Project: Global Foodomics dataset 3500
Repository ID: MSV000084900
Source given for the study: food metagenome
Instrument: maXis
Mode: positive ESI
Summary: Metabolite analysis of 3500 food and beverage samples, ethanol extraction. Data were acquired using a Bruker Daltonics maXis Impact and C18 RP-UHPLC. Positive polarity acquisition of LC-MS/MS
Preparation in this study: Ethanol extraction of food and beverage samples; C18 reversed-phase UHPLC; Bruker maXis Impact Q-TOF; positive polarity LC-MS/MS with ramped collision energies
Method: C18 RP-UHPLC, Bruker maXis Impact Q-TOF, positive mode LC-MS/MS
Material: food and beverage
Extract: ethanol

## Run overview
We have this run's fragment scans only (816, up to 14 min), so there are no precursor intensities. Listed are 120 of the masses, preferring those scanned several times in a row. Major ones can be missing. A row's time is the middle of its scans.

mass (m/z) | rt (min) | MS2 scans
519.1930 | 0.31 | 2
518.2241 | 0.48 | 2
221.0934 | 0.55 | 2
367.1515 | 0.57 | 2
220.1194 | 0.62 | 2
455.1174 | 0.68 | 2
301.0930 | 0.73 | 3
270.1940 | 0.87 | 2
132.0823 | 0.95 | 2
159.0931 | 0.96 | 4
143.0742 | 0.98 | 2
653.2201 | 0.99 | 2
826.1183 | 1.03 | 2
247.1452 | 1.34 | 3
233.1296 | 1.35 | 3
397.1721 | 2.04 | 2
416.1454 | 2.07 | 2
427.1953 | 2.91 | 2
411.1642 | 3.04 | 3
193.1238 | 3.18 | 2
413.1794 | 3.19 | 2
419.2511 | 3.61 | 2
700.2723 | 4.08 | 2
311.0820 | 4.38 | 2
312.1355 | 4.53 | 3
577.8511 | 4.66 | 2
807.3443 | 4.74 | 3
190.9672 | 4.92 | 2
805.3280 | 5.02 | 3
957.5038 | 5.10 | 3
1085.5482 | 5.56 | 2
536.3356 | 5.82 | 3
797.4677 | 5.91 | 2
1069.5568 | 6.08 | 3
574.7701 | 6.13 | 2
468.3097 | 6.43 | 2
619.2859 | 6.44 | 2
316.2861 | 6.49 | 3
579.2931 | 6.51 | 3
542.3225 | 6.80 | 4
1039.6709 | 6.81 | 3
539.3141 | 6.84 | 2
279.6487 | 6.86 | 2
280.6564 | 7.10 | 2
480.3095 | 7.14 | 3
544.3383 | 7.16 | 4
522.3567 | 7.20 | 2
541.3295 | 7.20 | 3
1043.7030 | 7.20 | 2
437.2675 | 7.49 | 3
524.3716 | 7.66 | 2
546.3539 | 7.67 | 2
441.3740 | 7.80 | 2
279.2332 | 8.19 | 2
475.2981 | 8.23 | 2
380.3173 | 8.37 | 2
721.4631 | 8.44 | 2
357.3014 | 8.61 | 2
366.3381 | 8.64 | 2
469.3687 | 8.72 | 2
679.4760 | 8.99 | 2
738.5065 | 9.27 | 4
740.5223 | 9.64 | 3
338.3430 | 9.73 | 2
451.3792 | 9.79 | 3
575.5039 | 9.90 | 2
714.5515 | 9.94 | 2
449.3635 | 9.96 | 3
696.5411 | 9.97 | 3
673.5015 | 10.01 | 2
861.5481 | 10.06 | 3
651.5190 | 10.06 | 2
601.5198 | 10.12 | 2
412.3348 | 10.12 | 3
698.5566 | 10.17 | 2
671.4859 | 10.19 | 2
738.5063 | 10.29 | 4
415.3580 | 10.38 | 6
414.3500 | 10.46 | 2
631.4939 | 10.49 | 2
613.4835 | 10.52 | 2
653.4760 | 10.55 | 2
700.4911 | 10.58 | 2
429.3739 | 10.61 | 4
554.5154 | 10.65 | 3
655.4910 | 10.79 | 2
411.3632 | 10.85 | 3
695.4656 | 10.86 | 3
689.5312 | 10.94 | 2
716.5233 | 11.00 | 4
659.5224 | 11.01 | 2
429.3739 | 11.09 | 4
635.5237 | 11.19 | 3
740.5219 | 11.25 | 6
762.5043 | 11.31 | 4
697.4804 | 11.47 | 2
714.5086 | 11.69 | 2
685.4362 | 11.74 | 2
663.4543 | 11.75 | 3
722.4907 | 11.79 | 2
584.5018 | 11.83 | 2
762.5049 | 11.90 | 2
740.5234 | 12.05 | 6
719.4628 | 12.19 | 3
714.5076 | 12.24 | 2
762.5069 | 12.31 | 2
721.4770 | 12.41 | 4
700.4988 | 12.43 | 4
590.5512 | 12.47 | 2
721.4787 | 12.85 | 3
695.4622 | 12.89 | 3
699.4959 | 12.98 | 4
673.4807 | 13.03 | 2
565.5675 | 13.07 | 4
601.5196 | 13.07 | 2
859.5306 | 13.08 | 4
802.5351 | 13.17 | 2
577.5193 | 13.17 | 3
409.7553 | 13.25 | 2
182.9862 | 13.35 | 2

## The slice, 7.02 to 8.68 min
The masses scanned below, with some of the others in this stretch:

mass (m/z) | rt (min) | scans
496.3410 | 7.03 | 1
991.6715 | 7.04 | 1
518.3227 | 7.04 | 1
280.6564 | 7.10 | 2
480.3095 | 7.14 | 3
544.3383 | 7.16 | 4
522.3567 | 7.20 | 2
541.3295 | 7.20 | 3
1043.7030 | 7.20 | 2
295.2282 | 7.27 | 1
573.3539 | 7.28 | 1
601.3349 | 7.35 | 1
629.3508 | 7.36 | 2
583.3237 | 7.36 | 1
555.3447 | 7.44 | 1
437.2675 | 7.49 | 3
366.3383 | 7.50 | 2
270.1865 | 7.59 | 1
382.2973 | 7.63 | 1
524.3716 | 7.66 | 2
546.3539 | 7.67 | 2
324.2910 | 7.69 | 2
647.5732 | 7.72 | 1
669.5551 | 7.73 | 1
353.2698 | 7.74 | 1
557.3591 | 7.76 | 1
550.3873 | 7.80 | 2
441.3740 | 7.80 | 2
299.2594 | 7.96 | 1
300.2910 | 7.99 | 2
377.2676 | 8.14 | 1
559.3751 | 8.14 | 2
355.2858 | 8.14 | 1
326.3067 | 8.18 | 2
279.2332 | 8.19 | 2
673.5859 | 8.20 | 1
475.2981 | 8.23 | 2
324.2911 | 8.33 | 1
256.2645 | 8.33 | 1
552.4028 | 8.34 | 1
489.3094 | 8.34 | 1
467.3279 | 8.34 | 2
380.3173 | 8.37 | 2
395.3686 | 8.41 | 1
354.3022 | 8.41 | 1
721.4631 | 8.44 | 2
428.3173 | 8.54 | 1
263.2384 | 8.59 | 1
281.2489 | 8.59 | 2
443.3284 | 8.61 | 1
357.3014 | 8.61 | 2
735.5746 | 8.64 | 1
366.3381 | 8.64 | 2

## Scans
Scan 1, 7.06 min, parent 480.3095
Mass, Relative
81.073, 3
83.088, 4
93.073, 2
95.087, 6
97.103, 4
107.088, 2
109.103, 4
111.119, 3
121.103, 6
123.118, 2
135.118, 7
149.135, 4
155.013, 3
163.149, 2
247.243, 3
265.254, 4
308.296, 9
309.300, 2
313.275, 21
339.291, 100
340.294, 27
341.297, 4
LPE 18:1, C23H46NO7P, [M+H]+; lysophosphatidylethanolamine by its class-specific fragments.
Peaks:
- 339.291 = C21H39O3+
- 313.275 = C19H37O3+
- 308.296 = C20H38NO+
- 265.254 = C18H33O+
- 135.118 = C10H15+
- 121.103 = C9H13+

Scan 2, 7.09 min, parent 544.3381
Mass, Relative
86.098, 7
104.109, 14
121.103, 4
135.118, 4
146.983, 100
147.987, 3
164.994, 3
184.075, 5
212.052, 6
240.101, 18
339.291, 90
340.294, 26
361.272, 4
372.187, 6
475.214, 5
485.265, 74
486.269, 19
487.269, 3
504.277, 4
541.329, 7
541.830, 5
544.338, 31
Likely formula C26H52NO7P ([M+Na]+, ion C26H52NNaO7P+). Confidence 0.94. Likely class: Glycerophospholipids.
Peaks:
- 485.265 = C23H43NaO7P+ (C3H9N lost)
- 146.983 = C2H5NaO4P+
- 104.109 = C5H14NO+

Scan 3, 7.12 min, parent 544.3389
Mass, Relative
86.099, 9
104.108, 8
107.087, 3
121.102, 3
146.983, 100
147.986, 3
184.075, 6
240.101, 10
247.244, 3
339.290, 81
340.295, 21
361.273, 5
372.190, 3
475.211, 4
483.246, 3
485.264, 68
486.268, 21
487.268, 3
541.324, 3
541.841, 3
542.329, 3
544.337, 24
Likely formula C26H52NO7P ([M+Na]+, ion C26H52NNaO7P+). Confidence 0.95. Likely class: Glycerophospholipids.
Peaks:
- 544.337 = C26H52NNaO7P+ precursor
- 361.273 = C21H38NaO3+
- 146.983 = C2H5NaO4P+
- 104.108 = C5H14NO+

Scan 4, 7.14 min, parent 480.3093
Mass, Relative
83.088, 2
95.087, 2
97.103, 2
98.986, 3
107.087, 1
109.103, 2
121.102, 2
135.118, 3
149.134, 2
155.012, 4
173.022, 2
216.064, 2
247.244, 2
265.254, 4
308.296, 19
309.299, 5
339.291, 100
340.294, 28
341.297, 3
Level 3: LPE 18:1 | C23H46NO7P | [M+H]+.
Peaks:
- 339.291 = C21H39O3+
- 308.296 = C20H38NO+

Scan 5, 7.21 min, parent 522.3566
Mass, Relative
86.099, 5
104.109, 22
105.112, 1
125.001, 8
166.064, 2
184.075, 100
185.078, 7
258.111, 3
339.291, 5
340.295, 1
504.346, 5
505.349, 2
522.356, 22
Elutes with scan 2, and the two masses fit one molecule, C26H52NO7P, as [M+Na]+ there and [M+H]+ here. LPC 18:1, C26H52NO7P, [M+H]+; lysophosphatidylcholine by its class-specific fragments.
Peaks:
- 522.356 = C26H53NO7P+ precursor
- 504.346 = C26H51NO6P+ (H2O lost)
- 339.291 = C21H39O3+
- 184.075 = C5H15NO4P+
- 125.001 = C2H6O4P+
- 104.109 = C5H14NO+

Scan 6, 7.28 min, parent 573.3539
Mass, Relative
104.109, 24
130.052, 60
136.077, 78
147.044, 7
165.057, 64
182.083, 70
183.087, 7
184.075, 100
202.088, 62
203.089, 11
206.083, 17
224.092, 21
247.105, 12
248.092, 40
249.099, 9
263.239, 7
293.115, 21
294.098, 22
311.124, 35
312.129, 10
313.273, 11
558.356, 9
Small ions: 136.077 C8H10NO+, 130.052 C5H8NO3+, 104.109 C5H14NO+.

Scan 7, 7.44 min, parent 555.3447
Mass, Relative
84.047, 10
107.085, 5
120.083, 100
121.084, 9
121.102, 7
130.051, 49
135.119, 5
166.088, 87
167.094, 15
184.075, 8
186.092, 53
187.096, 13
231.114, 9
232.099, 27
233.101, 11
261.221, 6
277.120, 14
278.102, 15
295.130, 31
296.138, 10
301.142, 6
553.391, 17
Small ions: 166.088 C9H12NO2+, 135.119 C10H15+, 130.051 C5H8NO3+, 121.102 C9H13+.

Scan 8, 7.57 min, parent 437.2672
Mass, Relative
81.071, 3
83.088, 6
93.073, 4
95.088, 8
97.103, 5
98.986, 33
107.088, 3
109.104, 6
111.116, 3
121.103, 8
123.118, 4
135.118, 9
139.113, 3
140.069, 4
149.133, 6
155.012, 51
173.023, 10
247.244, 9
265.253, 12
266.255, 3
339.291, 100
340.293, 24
LPA 18:1, C21H41O7P, [M+H]+ (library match). (lysophosphatidic acid).
Peaks:
- 339.291 = C21H39O3+ (H3PO4 lost)
- 265.253 = C18H33O+
- 247.244 = C18H31+
- 173.023 = C3H10O6P+
- 155.012 = C3H8O5P+
- 149.133 = C11H17+
- 135.118 = C10H15+
- 123.118 = C9H15+
- 121.103 = C9H13+
- 81.071 = C6H9+

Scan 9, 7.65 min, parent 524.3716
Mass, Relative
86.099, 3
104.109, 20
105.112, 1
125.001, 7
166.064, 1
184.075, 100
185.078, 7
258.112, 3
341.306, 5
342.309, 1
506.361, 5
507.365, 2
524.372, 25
lysophosphatidylcholine; LPC 18:0; C26H54NO7P; [M+H]+. Branching and the place of the chain on the backbone are not determined.
Peaks:
- 524.372 = C26H55NO7P+ precursor
- 341.306 = C21H41O3+
- 184.075 = C5H15NO4P+
- 125.001 = C2H6O4P+
- 104.109 = C5H14NO+

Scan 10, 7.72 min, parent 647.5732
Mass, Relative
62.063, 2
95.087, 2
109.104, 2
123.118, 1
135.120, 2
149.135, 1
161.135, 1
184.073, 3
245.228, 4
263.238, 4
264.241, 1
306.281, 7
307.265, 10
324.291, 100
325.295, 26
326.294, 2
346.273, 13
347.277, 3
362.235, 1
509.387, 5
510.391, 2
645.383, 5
Ion formula probably C40H75N2O4+. Confidence 0.62.
Peaks:
- 324.291 = C20H38NO2+
- 307.265 = C20H35O2+
- 306.281 = C20H36NO+
- 263.238 = C18H31O+

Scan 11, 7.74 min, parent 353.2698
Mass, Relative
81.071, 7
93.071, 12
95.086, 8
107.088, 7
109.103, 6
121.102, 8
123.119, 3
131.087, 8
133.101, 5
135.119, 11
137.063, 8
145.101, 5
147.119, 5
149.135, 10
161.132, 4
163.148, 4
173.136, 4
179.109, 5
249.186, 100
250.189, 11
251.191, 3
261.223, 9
A weak lead: MG 18:3, C21H36O4, [M+H]+. Confidence 0.54.
Peaks:
- 261.223 = C18H29O+ (C3H8O3 lost)
- 249.186 = C16H25O2+
- 179.109 = C11H15O2+
- 131.087 = C10H11+
- 121.102 = C9H13+
- 109.103 = C8H13+
- 95.086 = C7H11+
- 93.071 = C7H9+
- 81.071 = C6H9+

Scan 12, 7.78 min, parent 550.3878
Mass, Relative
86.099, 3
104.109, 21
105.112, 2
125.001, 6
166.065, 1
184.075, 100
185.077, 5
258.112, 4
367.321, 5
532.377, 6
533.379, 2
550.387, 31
[M+H]+ of LPC 20:1, C28H56NO7P (rule-based lipid annotation). The chain is known only by its carbons and double bonds.
Peaks:
- 550.387 = C28H57NO7P+ precursor
- 367.321 = C23H43O3+
- 184.075 = C5H15NO4P+
- 125.001 = C2H6O4P+
- 104.109 = C5H14NO+

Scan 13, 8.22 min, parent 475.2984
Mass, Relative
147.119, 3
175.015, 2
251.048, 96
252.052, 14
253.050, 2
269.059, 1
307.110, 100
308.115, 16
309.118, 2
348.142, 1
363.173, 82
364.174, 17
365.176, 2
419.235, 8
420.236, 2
Likely formula C28H43O4P ([M+H]+, ion C28H44O4P+). Confidence 0.90. Likely class: Organic phosphoric acids and derivatives.
Peaks:
- 363.173 = C20H28O4P+
- 307.110 = C16H20O4P+
- 251.048 = C12H12O4P+

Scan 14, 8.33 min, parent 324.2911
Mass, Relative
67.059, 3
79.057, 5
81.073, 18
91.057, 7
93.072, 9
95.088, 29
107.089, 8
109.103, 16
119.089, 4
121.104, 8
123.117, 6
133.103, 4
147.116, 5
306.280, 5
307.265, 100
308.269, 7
Ion formula probably C20H38NO2+. The call may need more than this one scan. Confidence 0.68.
Peaks:
- 307.265 = C20H35O2+ (NH3 lost)
- 306.280 = C20H36NO+ (H2O lost)
- 123.117 = C9H15+
- 109.103 = C8H13+

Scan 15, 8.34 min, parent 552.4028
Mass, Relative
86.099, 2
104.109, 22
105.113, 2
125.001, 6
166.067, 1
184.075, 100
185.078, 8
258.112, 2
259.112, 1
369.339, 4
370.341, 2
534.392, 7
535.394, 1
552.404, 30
Level 3: LPC 20:0 | C28H58NO7P | [M+H]+. The spectrum gives chain length, not branching or attachment site.
Peaks:
- 552.404 = C28H59NO7P+ precursor
- 369.339 = C23H45O3+
- 184.075 = C5H15NO4P+
- 125.001 = C2H6O4P+

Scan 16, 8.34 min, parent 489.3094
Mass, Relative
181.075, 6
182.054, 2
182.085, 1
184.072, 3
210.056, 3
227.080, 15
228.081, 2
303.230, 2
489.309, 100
A weak lead: FA 18:2 amide of tryptophan, C29H42N2O3, [M+Na]+. Another ion of the same compound would help confirm this. Confidence 0.65.
Peaks:
- 489.309 = C29H42N2NaO3+ precursor
- 303.230 = C18H32NaO2+
- 227.080 = C11H12N2NaO2+
- 210.056 = C13H8NO2+
- 181.075 = C10H10N2Na+

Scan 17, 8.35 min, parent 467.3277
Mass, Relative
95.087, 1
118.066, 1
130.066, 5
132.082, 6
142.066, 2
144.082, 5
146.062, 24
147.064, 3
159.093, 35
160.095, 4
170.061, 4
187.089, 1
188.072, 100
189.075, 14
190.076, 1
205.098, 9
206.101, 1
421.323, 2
Elutes with scan 16, and together they fit one molecule, C29H42N2O3, as [M+Na]+ there and [M+H]+ here. Lipid FA 18:2 amide of tryptophan (C29H42N2O3, [M+H]+), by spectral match. Compound class: N-acyl amide.
Peaks:
- 421.323 = C28H41N2O+ (CH2O2 lost)
- 205.098 = C11H13N2O2+
- 188.072 = C11H10NO2+
- 187.089 = C11H11N2O+
- 170.061 = C11H8NO+
- 159.093 = C10H11N2+
- 146.062 = C9H8NO+
- 144.082 = C10H10N+
- 142.066 = C10H8N+
- 132.082 = C9H10N+
- 130.066 = C9H8N+
- 118.066 = C8H8N+
- 95.087 = C7H11+

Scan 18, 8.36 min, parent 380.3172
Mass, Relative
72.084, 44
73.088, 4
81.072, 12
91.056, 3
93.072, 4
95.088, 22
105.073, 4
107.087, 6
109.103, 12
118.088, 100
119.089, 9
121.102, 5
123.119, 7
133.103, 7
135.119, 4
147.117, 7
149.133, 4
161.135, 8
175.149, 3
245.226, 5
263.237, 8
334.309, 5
Small ions: 133.103 C10H13+, 123.119 C9H15+, 118.088 C5H12NO2+, 107.087 C8H11+.

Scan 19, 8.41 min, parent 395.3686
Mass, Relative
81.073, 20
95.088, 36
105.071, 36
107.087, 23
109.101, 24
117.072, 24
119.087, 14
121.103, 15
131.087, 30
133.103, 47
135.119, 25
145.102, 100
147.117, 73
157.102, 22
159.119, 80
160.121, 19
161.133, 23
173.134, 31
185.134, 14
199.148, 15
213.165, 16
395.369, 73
Ion formula probably C29H47+. Confidence 0.88. Likely class: Steroids and steroid derivatives.
Peaks:
- 395.369 = C29H47+ precursor
- 213.165 = C16H21+
- 185.134 = C14H17+
- 173.134 = C13H17+
- 161.133 = C12H17+
- 157.102 = C12H13+
- 145.102 = C11H13+
- 135.119 = C10H15+
- 131.087 = C10H11+
- 121.103 = C9H13+
- 119.087 = C9H11+
- 117.072 = C9H9+
- 107.087 = C8H11+
- 105.071 = C8H9+
Possible structures (probability):
- Ikshusterol, CCC(CCC(C)C1CCC2C3C(O)C=C4CC(O)CCC4(C)C3CCC12C)C(C)C as [M+H-2H2O]+: 0.19
- Stigmast-4-ene-3,6-diol, CCC(CCC(C)C1CCC2C3CC(O)C4=CC(O)CCC4(C)C3CCC12C)C(C)C as [M+H-2H2O]+: 0.04
- CCC(CCC(C)C1CCC2C3C=CC4=CC=CCC4(C)C3CCC12C)C(C)C as [M+H]+: 0.04
- none of these: 0.73

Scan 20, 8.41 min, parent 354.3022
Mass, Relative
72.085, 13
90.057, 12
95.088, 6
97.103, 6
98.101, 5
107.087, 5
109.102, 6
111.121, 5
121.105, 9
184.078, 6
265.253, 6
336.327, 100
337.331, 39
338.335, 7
Ion formula probably C21H40NO3+. Much of the strong signal is not assigned to this ion.

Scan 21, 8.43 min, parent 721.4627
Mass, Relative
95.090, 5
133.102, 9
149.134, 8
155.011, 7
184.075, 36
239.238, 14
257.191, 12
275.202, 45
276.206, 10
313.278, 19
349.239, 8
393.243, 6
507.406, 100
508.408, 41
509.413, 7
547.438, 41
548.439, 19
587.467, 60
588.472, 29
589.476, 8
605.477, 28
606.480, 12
Small ions: 149.134 C11H17+, 133.102 C10H13+.

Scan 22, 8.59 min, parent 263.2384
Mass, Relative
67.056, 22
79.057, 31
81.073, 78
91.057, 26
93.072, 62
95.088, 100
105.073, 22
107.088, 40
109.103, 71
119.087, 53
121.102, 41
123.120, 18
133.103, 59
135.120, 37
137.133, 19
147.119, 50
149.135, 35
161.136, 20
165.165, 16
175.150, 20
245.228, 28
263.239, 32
The ion is C18H31O+. Another ion of the same compound would help confirm this. Much of the strong signal is not assigned to this ion.

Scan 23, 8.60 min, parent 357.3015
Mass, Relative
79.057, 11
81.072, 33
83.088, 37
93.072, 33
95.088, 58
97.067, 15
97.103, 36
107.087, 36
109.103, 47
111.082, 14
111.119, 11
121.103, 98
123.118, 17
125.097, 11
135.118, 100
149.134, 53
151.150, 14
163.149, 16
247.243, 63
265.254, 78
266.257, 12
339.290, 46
[M+H]+ of MG 18:1, C21H40O4; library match, given at the level the spectrum supports. Belongs to monoacylglycerol.
Peaks:
- 339.290 = C21H39O3+ (H2O lost)
- 265.254 = C18H33O+ (C3H8O3 lost)
- 247.243 = C18H31+
- 163.149 = C12H19+
- 151.150 = C11H19+
- 149.134 = C11H17+
- 135.118 = C10H15+
- 125.097 = C8H13O+
- 123.118 = C9H15+
- 121.103 = C9H13+
- 111.082 = C7H11O+

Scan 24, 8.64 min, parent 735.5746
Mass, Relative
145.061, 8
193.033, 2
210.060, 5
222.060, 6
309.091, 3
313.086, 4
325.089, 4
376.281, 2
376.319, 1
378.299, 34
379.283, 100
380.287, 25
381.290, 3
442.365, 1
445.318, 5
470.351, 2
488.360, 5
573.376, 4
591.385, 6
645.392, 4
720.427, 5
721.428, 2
Comes out with scan 23, and the two masses fit one molecule, C21H40O4, as [M+H]+ there and [2M+Na]+ here. The ion is then C42H80NaO8+.
Peaks:
- 379.283 = C21H40NaO4+

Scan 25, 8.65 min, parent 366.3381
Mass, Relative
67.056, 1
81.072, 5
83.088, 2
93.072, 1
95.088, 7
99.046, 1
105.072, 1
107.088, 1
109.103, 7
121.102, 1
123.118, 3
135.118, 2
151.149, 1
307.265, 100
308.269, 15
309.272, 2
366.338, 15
Precursor loses C3H9N to 307.265. Tentative formulas, best first: C23H44NO2+ 0.56. If right, neutral C23H43NO2, [M+H]+.

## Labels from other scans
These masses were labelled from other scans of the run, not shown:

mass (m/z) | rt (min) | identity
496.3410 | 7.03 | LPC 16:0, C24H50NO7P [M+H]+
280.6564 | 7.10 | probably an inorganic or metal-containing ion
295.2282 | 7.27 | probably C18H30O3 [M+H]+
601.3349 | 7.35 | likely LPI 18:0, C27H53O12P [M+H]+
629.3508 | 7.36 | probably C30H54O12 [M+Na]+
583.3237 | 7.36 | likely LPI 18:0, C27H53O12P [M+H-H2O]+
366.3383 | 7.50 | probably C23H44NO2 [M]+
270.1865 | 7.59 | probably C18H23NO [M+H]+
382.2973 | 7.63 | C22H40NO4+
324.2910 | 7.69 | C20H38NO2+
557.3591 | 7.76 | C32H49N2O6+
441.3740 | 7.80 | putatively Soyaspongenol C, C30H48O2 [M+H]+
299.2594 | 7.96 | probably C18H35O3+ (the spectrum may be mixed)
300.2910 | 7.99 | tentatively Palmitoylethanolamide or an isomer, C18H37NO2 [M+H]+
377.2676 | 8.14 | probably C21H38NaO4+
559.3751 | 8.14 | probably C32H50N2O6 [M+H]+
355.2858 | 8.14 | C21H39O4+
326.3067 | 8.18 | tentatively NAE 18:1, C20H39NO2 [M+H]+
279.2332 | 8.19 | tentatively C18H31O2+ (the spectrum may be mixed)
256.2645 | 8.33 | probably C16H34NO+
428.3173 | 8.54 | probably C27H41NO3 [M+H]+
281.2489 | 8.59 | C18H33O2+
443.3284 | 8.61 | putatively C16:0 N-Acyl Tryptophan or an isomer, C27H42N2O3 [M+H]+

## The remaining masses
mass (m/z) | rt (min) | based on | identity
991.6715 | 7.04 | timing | probably [2M+H]+ of the molecule that gives 496.3410 (LPC 16:0)
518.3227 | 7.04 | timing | probably [M+Na]+ of the molecule that gives 496.3410 (LPC 16:0)
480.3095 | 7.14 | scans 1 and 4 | LPE 18:1, C23H46NO7P [M+H]+
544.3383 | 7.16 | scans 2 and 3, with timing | probably [M+Na]+ of the molecule that gives 522.3567 (LPC 18:1)
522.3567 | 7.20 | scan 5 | LPC 18:1, C26H52NO7P [M+H]+
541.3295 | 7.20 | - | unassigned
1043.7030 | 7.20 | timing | probably [2M+H]+ of the molecule that gives 522.3567 (LPC 18:1)
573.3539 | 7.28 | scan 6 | unassigned
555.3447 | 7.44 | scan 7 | unassigned
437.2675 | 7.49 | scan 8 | putatively LPA 18:1, C21H41O7P [M+H]+
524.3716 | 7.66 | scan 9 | LPC 18:0, C26H54NO7P [M+H]+
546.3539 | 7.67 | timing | probably [M+Na]+ of the molecule that gives 524.3716 (LPC 18:0)
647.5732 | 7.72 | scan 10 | tentatively C40H75N2O4+
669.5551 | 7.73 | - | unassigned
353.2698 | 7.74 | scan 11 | tentatively MG 18:3, C21H36O4 [M+H]+
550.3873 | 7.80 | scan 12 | LPC 20:1, C28H56NO7P [M+H]+
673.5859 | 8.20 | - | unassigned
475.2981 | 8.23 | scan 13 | probably C28H43O4P [M+H]+
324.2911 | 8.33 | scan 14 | tentatively C20H38NO2+
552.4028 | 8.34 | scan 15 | LPC 20:0, C28H58NO7P [M+H]+
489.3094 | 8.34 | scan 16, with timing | probably [M+Na]+ of the molecule that gives 467.3279 (putatively FA 18:2 amide of tryptophan)
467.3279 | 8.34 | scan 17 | putatively FA 18:2 amide of tryptophan, C29H42N2O3 [M+H]+
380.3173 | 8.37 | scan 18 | unassigned
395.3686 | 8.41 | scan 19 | tentatively C29H47+
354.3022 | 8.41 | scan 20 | tentatively C21H40NO3+ (the spectrum may be mixed)
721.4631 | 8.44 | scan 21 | unassigned
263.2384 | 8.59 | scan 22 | probably C18H31O+ (the spectrum may be mixed)
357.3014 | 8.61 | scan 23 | putatively MG 18:1, C21H40O4 [M+H]+
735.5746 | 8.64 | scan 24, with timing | probably [2M+Na]+ of the molecule that gives 357.3014 (putatively MG 18:1)
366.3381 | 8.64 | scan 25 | unassigned

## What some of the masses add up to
- At 7.03 min, 3 masses probably come from one molecule, LPC 16:0 (C24H50NO7P): 496.3410 [M+H]+, 518.3227 [M+Na]+ and 991.6715 [2M+H]+.
- At 7.20 min, 3 masses probably come from one molecule, LPC 18:1 (C26H52NO7P): 522.3567 [M+H]+, 544.3383 [M+Na]+ and 1043.7030 [2M+H]+.
- At 7.66 min, 2 masses probably come from one molecule, LPC 18:0 (C26H54NO7P): 524.3716 [M+H]+ and 546.3539 [M+Na]+.
- At 8.34 min, 2 masses probably come from one molecule, putatively FA 18:2 amide of tryptophan (C29H42N2O3): 467.3279 [M+H]+ and 489.3094 [M+Na]+.
- At 8.61 min, 2 masses probably come from one molecule, putatively MG 18:1 (C21H40O4): 357.3014 [M+H]+ and 735.5746 [2M+Na]+.